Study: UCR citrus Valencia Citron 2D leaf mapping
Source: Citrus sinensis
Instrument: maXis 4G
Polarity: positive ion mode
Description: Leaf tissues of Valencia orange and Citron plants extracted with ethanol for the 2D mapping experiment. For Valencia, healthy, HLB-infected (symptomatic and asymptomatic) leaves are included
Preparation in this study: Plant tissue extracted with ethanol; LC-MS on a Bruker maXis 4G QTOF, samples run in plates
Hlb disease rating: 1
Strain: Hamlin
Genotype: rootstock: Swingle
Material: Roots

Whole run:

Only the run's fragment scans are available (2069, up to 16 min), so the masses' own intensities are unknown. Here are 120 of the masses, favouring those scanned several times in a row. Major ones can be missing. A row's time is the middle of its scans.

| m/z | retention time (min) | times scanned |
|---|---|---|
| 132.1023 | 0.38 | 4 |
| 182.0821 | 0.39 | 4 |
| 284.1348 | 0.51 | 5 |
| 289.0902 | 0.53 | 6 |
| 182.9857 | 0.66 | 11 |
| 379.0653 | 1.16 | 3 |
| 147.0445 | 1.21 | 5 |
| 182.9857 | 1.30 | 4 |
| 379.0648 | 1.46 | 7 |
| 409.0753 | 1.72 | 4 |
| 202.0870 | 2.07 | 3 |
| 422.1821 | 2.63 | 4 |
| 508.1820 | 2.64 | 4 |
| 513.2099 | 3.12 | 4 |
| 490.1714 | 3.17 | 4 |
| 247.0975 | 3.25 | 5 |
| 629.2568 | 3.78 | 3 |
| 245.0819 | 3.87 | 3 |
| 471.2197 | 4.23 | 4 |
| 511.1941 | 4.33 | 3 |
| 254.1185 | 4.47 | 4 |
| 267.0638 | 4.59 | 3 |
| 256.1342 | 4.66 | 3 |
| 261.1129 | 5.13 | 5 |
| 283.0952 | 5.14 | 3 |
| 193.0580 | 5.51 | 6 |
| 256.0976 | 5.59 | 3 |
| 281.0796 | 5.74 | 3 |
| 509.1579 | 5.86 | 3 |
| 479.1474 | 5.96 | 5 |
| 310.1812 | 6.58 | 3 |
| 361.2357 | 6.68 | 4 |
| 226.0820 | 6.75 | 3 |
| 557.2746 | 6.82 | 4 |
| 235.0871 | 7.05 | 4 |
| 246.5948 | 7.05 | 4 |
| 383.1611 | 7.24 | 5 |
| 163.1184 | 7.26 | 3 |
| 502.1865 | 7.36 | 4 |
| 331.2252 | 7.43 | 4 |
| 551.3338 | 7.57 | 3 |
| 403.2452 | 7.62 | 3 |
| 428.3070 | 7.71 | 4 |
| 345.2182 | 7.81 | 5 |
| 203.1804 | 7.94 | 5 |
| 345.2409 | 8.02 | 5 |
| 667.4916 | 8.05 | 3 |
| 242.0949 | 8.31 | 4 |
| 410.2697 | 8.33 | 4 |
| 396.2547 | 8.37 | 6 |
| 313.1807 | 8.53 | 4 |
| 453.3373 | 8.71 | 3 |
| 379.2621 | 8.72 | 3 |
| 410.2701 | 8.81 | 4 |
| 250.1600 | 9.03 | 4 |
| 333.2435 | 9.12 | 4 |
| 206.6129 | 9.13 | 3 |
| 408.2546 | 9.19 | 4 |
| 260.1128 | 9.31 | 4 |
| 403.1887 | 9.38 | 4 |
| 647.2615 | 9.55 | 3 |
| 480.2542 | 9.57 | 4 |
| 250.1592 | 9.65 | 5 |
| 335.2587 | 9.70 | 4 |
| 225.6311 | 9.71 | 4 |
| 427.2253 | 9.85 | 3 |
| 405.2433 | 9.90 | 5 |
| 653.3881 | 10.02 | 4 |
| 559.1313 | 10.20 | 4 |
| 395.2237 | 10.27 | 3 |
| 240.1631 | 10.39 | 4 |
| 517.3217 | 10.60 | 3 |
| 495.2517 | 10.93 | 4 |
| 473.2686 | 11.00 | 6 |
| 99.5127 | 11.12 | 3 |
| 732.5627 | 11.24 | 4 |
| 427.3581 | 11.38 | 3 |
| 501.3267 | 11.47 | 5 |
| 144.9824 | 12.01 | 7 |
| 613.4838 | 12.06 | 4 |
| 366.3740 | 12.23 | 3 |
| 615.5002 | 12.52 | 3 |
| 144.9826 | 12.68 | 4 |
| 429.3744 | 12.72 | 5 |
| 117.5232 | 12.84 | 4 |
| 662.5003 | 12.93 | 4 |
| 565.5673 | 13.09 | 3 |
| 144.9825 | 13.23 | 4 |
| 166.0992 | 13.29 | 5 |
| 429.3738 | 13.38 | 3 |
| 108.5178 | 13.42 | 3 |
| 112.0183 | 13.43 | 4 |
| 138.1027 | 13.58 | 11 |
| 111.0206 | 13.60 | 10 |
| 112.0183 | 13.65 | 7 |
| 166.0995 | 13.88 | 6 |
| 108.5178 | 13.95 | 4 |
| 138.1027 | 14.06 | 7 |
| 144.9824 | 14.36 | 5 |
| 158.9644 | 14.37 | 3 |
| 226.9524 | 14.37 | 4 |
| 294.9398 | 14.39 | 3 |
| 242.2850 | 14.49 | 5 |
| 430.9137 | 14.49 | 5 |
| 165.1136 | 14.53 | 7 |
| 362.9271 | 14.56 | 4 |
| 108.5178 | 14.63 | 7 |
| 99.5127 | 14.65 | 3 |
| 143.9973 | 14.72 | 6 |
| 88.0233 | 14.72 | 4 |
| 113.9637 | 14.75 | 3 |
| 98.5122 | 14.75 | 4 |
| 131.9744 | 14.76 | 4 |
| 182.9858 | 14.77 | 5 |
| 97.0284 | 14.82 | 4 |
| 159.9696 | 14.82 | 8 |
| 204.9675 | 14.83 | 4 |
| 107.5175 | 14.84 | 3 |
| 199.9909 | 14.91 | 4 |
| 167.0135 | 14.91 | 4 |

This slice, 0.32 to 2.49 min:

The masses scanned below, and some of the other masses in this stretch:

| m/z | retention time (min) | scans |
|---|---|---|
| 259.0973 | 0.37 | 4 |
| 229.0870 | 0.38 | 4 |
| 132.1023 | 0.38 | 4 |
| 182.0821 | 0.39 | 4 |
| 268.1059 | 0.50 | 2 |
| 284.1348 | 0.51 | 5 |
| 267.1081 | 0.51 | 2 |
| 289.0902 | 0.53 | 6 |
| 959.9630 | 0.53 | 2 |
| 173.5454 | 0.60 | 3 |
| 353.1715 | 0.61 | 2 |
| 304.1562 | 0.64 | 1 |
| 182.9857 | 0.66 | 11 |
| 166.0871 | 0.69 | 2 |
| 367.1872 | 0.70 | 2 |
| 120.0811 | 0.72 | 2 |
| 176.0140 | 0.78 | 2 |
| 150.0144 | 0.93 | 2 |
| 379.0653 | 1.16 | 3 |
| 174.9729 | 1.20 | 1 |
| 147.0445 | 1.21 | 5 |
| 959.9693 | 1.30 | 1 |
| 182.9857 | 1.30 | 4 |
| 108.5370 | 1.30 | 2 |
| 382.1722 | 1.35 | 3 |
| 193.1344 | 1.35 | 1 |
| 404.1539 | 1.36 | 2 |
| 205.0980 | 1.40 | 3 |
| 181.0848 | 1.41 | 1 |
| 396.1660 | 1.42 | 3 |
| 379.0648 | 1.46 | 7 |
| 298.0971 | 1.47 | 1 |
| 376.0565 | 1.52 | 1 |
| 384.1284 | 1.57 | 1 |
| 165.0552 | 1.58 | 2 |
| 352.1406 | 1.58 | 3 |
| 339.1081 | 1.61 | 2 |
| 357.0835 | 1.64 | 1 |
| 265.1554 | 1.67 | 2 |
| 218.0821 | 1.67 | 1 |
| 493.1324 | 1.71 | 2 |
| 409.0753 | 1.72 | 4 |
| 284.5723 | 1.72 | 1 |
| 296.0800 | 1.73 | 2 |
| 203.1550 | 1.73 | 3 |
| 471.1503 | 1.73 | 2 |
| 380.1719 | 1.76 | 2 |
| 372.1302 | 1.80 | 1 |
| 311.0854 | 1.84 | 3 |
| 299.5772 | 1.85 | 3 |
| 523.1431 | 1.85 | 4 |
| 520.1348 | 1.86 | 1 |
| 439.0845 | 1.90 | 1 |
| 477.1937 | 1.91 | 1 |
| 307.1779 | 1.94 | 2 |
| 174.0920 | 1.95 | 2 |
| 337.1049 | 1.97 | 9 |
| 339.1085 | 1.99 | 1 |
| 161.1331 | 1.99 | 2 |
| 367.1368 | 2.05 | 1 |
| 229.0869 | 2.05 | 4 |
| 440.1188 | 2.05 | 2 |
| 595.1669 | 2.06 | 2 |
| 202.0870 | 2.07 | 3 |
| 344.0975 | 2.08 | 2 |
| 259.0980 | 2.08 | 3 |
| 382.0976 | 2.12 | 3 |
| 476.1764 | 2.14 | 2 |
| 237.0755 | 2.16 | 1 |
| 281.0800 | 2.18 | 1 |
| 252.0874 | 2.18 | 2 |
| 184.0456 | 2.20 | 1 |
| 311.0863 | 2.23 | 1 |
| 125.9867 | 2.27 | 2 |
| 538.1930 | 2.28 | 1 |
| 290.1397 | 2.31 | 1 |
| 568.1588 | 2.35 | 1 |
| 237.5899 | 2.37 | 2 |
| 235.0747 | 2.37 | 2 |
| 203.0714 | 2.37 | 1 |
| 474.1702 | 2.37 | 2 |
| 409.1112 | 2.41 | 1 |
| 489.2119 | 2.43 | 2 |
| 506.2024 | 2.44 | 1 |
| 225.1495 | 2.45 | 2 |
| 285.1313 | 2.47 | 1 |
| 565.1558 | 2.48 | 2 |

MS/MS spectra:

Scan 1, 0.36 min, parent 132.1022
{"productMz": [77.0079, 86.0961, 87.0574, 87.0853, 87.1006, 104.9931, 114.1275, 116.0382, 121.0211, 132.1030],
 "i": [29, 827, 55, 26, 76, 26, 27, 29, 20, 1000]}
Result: C6H14NO2+; most likely C6H13NO2 as [M+H]+. No structure assigned. Confidence 0.96. Class: Carboxylic acids and derivatives.
Assigned peaks: 86.0961 C5H12N+ (loss of CH2O2); 132.1030 C6H14NO2+ (precursor)
Ranked candidates for C6H13NO2 [M+H]+: Leucine, CC(C)CC(N)C(=O)O 0.34; Isoleucine, CCC(C)C(N)C(=O)O 0.04; other 0.62

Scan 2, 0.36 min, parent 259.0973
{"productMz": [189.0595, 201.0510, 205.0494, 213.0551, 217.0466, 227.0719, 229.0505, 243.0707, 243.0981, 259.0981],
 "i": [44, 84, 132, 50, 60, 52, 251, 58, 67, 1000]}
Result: The ion is C15H15O4+. Confidence 1.00. Class: Coumarins and derivatives.
Assigned peaks: 205.0494 C11H9O4+ (loss of C4H6); 213.0551 C13H9O3+ (loss of C2H6O); 227.0719 C14H11O3+ (loss of CH4O); 229.0505 C13H9O4+ (loss of C2H6); 259.0981 C15H15O4+ (precursor)

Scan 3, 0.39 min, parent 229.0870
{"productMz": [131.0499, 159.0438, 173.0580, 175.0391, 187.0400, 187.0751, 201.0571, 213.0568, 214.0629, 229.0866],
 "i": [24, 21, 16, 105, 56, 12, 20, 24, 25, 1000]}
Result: C14H13O3+; most likely C14H12O3 as [M+H]+. No structure assigned. Confidence 0.94.
Assigned peaks: 131.0499 C9H7O+ (loss of C5H6O2); 159.0438 C10H7O2+ (loss of C4H6O); 175.0391 C10H7O3+ (loss of C4H6); 187.0400 C11H7O3+ (loss of C3H6); 187.0751 C12H11O2+ (loss of C2H2O); 214.0629 C13H10O3+•; 229.0866 C14H13O3+ (precursor)
Ranked candidates for C14H12O3 [M+H]+: Seselin, CC1(C)C=Cc2c(ccc3ccc(=O)oc23)O1 0.19; Xanthyletin, CC1(C)C=Cc2cc3ccc(=O)oc3cc2O1 0.11; other 0.70

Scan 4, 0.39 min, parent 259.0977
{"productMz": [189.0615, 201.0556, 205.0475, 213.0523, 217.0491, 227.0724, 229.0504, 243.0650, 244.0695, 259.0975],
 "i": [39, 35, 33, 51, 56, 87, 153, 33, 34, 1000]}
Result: The ion is C15H15O4+. Confidence 1.00. Class: Coumarins and derivatives.
Assigned peaks: 201.0556 C12H9O3+ (loss of C3H6O); 217.0491 C12H9O4+ (loss of C3H6); 229.0504 C13H9O4+ (loss of C2H6); 243.0650 C14H11O4+ (loss of CH4); 259.0975 C15H15O4+ (precursor)
Ranked candidates for C15H14O4 [M+H]+: Xanthoxyletin, COc1c2c(cc3oc(=O)ccc13)OC(C)(C)C=C2 0.25; 5-Methoxyseselin, COc1cc2c(c3oc(=O)ccc13)C=CC(C)(C)O2 0.07; Luvangetin, COc1c2c(cc3ccc(=O)oc13)C=CC(C)(C)O2 0.06; Alloxanthoxyletin, COc1cc2oc(=O)ccc2c2c1C=CC(C)(C)O2 0.05; 4-methoxy-8,8-dimethylpyrano[2,3-f]chromen-2-one, COc1cc(=O)oc2c3c(ccc12)OC(C)(C)C=C3 0.05; other 0.52

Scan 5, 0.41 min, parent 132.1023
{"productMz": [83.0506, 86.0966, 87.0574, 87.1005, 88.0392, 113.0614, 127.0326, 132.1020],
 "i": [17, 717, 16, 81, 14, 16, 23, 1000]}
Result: C6H14NO2+; most likely C6H13NO2 as [M+H]+. No structure assigned. Confidence 0.99. Class: Carboxylic acids and derivatives.
Assigned peaks: 86.0966 C5H12N+ (loss of CH2O2); 132.1020 C6H14NO2+ (precursor)
Ranked candidates for C6H13NO2 [M+H]+: Leucine, CC(C)CC(N)C(=O)O 0.49; Isoleucine, CCC(C)C(N)C(=O)O 0.06; other 0.45

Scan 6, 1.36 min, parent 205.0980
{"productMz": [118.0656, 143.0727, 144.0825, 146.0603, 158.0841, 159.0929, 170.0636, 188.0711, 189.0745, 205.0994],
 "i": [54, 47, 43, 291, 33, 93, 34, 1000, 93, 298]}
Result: Neutral formula C11H12N2O2 ([M+H]+); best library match Tryptophan, SMILES NC(Cc1c[nH]c2ccccc12)C(=O)O. Could also be O=C(O)CNCc1c[nH]c2ccccc12. (Organoheterocyclic compounds / Indoles and derivatives).
Assigned peaks: 118.0656 C8H8N+ (loss of C3H5NO2); 146.0603 C9H8NO+ (loss of C2H5NO); 159.0929 C10H11N2+ (loss of CH2O2); 188.0711 C11H10NO2+ (loss of NH3); 205.0994 C11H13N2O2+ (precursor)

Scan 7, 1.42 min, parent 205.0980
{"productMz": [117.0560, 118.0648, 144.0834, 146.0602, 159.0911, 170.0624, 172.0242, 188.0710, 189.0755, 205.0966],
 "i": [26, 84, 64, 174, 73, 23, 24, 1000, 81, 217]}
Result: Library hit: Tryptophan; C11H12N2O2; [M+H]+; NC(Cc1c[nH]c2ccccc12)C(=O)O. Could also be O=C(O)CNCc1c[nH]c2ccccc12. Belongs to Organoheterocyclic compounds / Indoles and derivatives.
Assigned peaks: 118.0648 C8H8N+ (loss of C3H5NO2); 146.0602 C9H8NO+ (loss of C2H5NO); 188.0710 C11H10NO2+ (loss of NH3); 205.0966 C11H13N2O2+ (precursor)

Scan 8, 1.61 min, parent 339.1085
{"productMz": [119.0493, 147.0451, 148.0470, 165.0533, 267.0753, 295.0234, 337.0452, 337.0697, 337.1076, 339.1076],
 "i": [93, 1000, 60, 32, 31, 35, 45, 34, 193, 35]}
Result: C16H19O8+; most likely C16H18O8 as [M+H]+. No structure assigned. Confidence 0.90. Class: Cinnamic acids and derivatives.
Assigned peaks: 119.0493 C8H7O+; 147.0451 C9H7O2+; 339.1076 C16H19O8+ (precursor)

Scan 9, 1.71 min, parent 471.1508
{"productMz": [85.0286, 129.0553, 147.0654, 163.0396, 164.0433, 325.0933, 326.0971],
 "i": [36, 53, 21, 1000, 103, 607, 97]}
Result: C21H27O12+; most likely C21H26O12 as [M+H]+. No structure assigned. Confidence 0.98.
Assigned peaks: 129.0553 C6H9O3+; 163.0396 C9H7O3+; 325.0933 C15H17O8+
Ranked candidates for C21H26O12 [M+H]+: CC1OC(OCC2OC(Oc3ccc4ccc(=O)oc4c3)C(O)C(O)C2O)C(O)C(O)C1O 0.43; CC1OC(OC2C(Oc3ccc4ccc(=O)oc4c3)OC(CO)C(O)C2O)C(O)C(O)C1O 0.06; other 0.51

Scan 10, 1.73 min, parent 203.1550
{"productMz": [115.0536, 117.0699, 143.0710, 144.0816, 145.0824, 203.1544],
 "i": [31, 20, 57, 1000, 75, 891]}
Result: The ion is C13H19N2+. Confidence 1.00. Class: Indoles and derivatives.
Assigned peaks: 144.0816 C10H10N+ (loss of C3H9N); 203.1544 C13H19N2+ (precursor)

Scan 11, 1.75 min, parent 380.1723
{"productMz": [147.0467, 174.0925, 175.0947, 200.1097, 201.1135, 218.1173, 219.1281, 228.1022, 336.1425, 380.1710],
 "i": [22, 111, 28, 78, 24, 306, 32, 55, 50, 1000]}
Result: Tentative composition C19H26NO7+. A better scan would help confirm this. Confidence 0.82.
Assigned peaks: 174.0925 C11H12NO+; 218.1173 C13H16NO2+; 228.1022 C14H14NO2+; 380.1710 C19H26NO7+ (precursor)

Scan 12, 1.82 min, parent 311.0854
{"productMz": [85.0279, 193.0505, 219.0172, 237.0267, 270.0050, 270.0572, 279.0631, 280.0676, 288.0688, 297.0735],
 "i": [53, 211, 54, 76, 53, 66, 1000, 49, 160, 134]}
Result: Likely metal adduct ion. Confidence 0.61.

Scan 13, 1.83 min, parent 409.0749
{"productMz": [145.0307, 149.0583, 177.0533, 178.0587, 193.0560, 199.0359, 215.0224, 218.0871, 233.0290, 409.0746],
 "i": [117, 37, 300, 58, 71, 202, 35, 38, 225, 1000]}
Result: Likely O-Feruloylgalactaric acid, COc1cc(C=CC(=O)OC(C(=O)O)C(O)C(O)C(O)C(=O)O)ccc1O (C16H18O11, [M+Na]+). Confidence 0.80. Class: Organooxygen compounds. A better scan would help confirm this.
Assigned peaks: 149.0583 C7H10NaO2+; 177.0533 C8H10NaO3+; 199.0359 C10H8NaO3+; 233.0290 C8H9O8+; 409.0746 C16H18NaO11+ (precursor)
Ranked candidates for C16H18O11 [M+Na]+: O-Feruloylgalactaric acid, COc1cc(C=CC(=O)OC(C(=O)O)C(O)C(O)C(O)C(=O)O)ccc1O 0.80; other 0.20

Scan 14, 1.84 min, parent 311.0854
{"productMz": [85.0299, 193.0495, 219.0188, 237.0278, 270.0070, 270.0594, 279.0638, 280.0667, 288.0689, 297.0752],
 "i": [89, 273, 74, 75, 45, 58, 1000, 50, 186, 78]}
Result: Likely metal adduct ion. Confidence 0.61.

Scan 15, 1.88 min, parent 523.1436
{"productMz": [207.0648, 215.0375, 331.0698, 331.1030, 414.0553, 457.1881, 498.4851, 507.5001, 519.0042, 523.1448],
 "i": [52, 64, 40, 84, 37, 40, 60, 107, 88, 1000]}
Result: The ion is C22H28NaO13+. A better scan would help confirm this.

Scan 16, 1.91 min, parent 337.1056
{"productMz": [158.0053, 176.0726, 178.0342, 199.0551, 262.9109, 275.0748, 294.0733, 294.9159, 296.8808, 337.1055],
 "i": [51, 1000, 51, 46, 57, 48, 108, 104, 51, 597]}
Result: Tentative composition C18H18NaO5+. A better scan would help confirm this. Much of the strong signal is not assigned to this ion.

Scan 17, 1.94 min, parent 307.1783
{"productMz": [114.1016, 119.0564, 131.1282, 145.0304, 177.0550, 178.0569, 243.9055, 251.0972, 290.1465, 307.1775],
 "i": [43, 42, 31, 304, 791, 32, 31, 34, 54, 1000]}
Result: C15H23N4O3+; most likely C15H22N4O3 as [M+H]+. No structure assigned. A better scan would help confirm this. Confidence 0.91.
Assigned peaks: 177.0550 C10H9O3+; 307.1775 C15H23N4O3+ (precursor)
Ranked candidates for C15H22N4O3 [M+H]+: Feruloyl agmatine, COc1cc(C=CC(=O)NCCCCNC(=N)N)ccc1O 0.13; other 0.87

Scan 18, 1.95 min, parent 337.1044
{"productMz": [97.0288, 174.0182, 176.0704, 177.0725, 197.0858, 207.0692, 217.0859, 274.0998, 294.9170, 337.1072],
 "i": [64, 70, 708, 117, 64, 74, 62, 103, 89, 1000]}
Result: Tentative composition C18H18NaO5+. A better scan would help confirm this.

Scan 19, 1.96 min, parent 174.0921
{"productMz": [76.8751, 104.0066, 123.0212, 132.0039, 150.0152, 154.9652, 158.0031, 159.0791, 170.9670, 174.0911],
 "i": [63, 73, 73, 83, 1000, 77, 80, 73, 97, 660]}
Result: Tentative composition C11H12NO+. A better scan would help confirm this. Much of the strong signal is not assigned to this ion.

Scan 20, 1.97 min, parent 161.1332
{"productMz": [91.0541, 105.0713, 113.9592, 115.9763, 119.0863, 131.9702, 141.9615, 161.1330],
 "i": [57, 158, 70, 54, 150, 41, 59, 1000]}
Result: The ion is C12H17+.

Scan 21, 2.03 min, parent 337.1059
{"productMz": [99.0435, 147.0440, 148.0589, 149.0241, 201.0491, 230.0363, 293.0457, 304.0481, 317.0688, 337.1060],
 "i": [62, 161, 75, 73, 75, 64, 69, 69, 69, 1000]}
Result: Tentative composition C18H18NaO5+.

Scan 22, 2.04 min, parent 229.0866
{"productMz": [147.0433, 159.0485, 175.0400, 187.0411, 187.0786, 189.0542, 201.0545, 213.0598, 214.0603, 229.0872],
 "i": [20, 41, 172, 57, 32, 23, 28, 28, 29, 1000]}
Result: The ion is C14H13O3+. A better scan would help confirm this.

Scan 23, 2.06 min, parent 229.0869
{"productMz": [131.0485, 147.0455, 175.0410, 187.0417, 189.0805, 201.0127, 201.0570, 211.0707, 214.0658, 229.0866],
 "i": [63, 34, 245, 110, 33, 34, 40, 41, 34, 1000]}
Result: The ion is C14H13O3+. A better scan would help confirm this.

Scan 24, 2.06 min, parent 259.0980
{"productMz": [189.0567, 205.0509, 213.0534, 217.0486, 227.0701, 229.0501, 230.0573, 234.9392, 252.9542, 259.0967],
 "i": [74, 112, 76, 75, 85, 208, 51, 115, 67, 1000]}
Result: The ion is C15H15O4+.

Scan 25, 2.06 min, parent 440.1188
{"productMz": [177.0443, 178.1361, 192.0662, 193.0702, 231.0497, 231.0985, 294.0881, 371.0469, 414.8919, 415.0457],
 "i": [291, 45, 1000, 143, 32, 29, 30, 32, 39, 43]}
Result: C19H22NO11+; most likely C19H21NO11 as [M+H]+. No structure assigned. Confidence 0.79. Class: Organooxygen compounds.
Assigned peaks: 192.0662 C10H10NO3+

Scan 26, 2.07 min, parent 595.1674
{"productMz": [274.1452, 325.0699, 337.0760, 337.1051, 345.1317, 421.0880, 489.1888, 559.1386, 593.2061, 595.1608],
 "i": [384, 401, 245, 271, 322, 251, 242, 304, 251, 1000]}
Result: Tentative formulas, best first: C26H26F3N4O9+, score 0.18; C29H25F2N4O8+, score 0.08.

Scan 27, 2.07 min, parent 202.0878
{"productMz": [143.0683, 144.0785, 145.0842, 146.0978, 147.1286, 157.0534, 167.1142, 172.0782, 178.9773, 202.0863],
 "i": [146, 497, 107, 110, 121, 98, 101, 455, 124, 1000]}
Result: The ion is C12H12NO2+. A better scan would help confirm this.

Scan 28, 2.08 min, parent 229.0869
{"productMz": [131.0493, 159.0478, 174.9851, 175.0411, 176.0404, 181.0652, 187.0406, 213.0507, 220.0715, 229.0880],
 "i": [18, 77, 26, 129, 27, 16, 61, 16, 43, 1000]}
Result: Tentative composition C14H13O3+.

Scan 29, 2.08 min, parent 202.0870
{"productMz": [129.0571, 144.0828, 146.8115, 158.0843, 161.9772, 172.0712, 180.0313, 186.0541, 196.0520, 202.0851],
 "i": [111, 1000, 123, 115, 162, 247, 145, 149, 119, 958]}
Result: Unassigned.

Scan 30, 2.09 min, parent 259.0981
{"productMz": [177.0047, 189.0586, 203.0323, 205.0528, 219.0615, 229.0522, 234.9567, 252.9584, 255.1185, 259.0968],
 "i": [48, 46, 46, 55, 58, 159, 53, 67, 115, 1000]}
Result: The ion is C15H15O4+. A better scan would help confirm this.

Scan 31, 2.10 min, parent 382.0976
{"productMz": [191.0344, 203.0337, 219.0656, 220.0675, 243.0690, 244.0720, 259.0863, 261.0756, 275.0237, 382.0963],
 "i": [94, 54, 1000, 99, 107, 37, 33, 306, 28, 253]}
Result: Tentative composition C17H20NO7S+. Confidence 0.78.
Assigned peaks: 191.0344 C10H7O4+; 203.0337 C11H7O4+; 219.0656 C12H11O4+; 243.0690 C11H15O4S+; 261.0756 C14H13O5+; 382.0963 C17H20NO7S+ (precursor)

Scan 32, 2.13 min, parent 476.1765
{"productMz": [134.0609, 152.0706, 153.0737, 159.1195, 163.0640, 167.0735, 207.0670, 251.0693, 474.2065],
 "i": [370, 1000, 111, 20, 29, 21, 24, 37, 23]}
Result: The ion is C20H30NO12+. Confidence 1.00.
Assigned peaks: 134.0609 C8H8NO+; 152.0706 C8H10NO2+

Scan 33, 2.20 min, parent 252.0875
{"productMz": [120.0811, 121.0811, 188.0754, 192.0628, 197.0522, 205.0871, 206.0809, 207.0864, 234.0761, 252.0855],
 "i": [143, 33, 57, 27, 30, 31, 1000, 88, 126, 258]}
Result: C12H14NO5+; most likely C12H13NO5 as [M+H]+. No structure assigned. A better scan would help confirm this. Confidence 0.78.
Assigned peaks: 120.0811 C8H10N+; 206.0809 C11H12NO3+ (loss of CH2O2); 234.0761 C12H12NO4+ (loss of H2O); 252.0855 C12H14NO5+ (precursor)

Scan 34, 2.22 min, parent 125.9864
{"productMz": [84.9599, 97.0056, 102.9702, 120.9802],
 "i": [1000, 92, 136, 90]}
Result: Reads as calcium adduct ion (CaC3H4NO2+). Confidence 0.65.

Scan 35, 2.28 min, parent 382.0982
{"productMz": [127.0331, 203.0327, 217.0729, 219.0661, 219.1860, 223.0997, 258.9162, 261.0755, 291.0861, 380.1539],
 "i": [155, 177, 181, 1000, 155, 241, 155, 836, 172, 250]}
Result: Tentative composition C17H20NO7S+. A better scan would help confirm this. Confidence 0.65.
Assigned peaks: 217.0729 C12H11NO3+•; 219.0661 C12H11O4+; 223.0997 C15H13NO+•; 261.0755 C14H13O5+; 291.0861 C15H15O6+ (loss of C2H5NOS)

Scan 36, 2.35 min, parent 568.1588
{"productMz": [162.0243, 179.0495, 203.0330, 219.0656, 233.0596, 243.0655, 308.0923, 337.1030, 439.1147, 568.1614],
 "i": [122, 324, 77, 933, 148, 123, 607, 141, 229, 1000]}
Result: C24H30N3O11S+; most likely C24H29N3O11S as [M+H]+. No structure assigned. Confidence 0.82. Class: Carboxylic acids and derivatives.
Assigned peaks: 162.0243 C8H6N2S+•; 219.0656 C12H11O4+; 439.1147 C22H19N2O8+; 568.1614 C24H30N3O11S+ (precursor)
Ranked candidates for C24H29N3O11S [M+H]+: COc1cc2oc(=O)ccc2cc1C(SCC(NC(=O)CCC(N)C(=O)O)C(=O)NCC(=O)O)C(O)C(C)=O 0.10; CC1(C)Oc2cc(O)c3ccc(=O)oc3c2C(SCC(NC(=O)CCC(N)C(=O)O)C(=O)NCC(=O)O)C1O (in silico) 0.09; CC1(C)Oc2c(O)cc3ccc(=O)oc3c2C(SCC(NC(=O)CCC(N)C(=O)O)C(=O)NCC(=O)O)C1O (in silico) 0.03; other 0.78

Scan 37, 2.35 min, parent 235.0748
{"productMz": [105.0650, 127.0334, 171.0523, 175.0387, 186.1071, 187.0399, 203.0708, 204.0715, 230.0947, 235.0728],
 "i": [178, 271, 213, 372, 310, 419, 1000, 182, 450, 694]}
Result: No confident match or formula.

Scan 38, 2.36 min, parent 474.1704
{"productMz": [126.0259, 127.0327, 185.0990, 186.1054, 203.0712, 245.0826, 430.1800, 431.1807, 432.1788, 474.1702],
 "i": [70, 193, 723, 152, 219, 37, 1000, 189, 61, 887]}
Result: Precursor loses CO2 to 430.1800. Tentative formulas, best first: C23H28N3O6S+, score 0.13.

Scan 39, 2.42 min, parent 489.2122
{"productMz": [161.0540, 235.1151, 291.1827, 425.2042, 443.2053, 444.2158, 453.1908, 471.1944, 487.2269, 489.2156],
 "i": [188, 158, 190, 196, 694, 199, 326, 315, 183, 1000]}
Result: Tentative composition C26H33O9+. A better scan would help confirm this.

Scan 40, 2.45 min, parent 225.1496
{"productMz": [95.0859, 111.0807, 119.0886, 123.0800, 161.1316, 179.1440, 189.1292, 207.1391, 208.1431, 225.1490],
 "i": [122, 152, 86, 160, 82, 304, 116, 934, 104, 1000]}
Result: C13H21O3+; most likely C13H20O3 as [M+H]+. No structure assigned. Confidence 0.91.
Assigned peaks: 95.0859 C7H11+; 111.0807 C7H11O+; 123.0800 C8H11O+; 179.1440 C12H19O+ (loss of CH2O2); 207.1391 C13H19O2+ (loss of H2O); 225.1490 C13H21O3+ (precursor)

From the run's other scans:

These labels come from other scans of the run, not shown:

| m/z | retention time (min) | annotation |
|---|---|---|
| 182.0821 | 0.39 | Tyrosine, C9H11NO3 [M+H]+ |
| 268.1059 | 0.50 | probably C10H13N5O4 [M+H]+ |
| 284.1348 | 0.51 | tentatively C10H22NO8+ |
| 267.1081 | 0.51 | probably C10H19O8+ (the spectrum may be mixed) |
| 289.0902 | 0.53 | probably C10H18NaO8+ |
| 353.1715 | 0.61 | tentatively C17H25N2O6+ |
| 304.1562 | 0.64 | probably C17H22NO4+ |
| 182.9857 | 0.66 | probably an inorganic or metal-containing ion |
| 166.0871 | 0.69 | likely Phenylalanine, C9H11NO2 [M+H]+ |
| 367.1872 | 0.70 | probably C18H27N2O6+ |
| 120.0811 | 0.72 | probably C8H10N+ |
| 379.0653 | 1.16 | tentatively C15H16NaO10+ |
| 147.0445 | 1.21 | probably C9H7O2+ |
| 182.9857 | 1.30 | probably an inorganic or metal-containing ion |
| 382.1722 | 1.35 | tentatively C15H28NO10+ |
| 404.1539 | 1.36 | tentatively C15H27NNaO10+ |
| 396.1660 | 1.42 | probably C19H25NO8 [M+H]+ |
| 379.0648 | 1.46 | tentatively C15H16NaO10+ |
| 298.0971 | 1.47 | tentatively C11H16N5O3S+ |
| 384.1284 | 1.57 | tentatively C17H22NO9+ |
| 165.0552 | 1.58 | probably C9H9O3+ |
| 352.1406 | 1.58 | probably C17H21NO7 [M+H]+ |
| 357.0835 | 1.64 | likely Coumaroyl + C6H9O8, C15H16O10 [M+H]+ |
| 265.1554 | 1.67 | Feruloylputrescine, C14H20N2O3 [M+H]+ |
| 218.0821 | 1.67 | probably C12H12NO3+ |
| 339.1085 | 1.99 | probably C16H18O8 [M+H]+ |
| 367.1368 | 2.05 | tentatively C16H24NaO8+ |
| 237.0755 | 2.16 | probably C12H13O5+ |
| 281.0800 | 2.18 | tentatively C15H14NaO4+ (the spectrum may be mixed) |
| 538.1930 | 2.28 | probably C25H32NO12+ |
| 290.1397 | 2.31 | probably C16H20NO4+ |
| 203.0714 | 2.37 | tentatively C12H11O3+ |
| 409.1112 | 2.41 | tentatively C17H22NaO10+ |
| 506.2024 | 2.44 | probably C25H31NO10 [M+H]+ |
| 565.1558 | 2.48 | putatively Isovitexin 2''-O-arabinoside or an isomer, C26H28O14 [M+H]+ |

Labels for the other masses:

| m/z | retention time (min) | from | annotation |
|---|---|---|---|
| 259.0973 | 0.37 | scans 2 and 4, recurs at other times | C15H15O4+ (perhaps background, or a peak's tail) |
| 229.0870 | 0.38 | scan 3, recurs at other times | probably C14H12O3 [M+H]+ (perhaps background, or a peak's tail) |
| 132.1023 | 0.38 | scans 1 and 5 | probably C6H13NO2 [M+H]+ |
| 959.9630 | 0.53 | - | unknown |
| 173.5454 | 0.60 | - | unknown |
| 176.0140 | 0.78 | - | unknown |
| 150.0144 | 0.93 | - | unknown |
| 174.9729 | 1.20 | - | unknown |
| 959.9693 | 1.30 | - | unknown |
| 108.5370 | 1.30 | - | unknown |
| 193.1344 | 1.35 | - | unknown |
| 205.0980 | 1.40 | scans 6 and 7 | putatively Tryptophan or an isomer, C11H12N2O2 [M+H]+ |
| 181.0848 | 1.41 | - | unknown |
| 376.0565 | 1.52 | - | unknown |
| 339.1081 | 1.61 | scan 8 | probably C16H18O8 [M+H]+ |
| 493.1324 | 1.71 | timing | probably [M+Na]+ of the molecule that gives 471.1503 (C21H26O12) |
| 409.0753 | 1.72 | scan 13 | likely O-Feruloylgalactaric acid, C16H18O11 [M+Na]+ |
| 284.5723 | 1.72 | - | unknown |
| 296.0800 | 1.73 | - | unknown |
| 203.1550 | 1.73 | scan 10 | C13H19N2+ |
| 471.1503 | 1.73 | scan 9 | probably C21H26O12 [M+H]+ |
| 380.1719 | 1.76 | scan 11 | tentatively C19H26NO7+ |
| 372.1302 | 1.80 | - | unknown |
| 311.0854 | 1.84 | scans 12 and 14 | probably a metal adduct ion |
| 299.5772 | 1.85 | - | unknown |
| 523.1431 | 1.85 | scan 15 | probably C22H28NaO13+ |
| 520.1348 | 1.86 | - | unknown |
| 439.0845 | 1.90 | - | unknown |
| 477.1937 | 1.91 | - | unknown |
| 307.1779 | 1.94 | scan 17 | probably C15H22N4O3 [M+H]+ |
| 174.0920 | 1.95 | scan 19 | tentatively C11H12NO+ (the spectrum may be mixed) |
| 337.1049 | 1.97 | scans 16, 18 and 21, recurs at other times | tentatively C18H18NaO5+ (the spectrum may be mixed) (perhaps background, or a peak's tail) |
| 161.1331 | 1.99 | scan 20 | probably C12H17+ |
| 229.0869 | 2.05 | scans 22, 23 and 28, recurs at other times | probably C14H13O3+ (perhaps background, or a peak's tail) |
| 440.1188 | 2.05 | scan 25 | probably C19H21NO11 [M+H]+ |
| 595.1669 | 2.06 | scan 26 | unknown |
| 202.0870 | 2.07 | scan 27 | probably C12H12NO2+ |
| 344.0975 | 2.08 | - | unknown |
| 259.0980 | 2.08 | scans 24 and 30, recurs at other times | probably C15H15O4+ (perhaps background, or a peak's tail) |
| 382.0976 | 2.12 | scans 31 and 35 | tentatively C17H20NO7S+ |
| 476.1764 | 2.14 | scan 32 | C20H30NO12+ |
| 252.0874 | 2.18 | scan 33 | probably C12H13NO5 [M+H]+ |
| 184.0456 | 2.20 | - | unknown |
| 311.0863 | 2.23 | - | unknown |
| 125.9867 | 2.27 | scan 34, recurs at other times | probably a calcium adduct ion (perhaps background, or a peak's tail) |
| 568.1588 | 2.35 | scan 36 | probably C24H29N3O11S [M+H]+ |
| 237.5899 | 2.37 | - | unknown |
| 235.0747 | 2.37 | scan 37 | unknown |
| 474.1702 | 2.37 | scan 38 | unknown |
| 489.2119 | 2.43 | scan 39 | tentatively C26H33O9+ |
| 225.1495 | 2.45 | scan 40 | probably C13H20O3 [M+H]+ |
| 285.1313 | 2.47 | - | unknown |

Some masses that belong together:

- At 1.73 min, 2 masses probably come from one molecule, C21H26O12: 471.1503 [M+H]+ and 493.1324 [M+Na]+.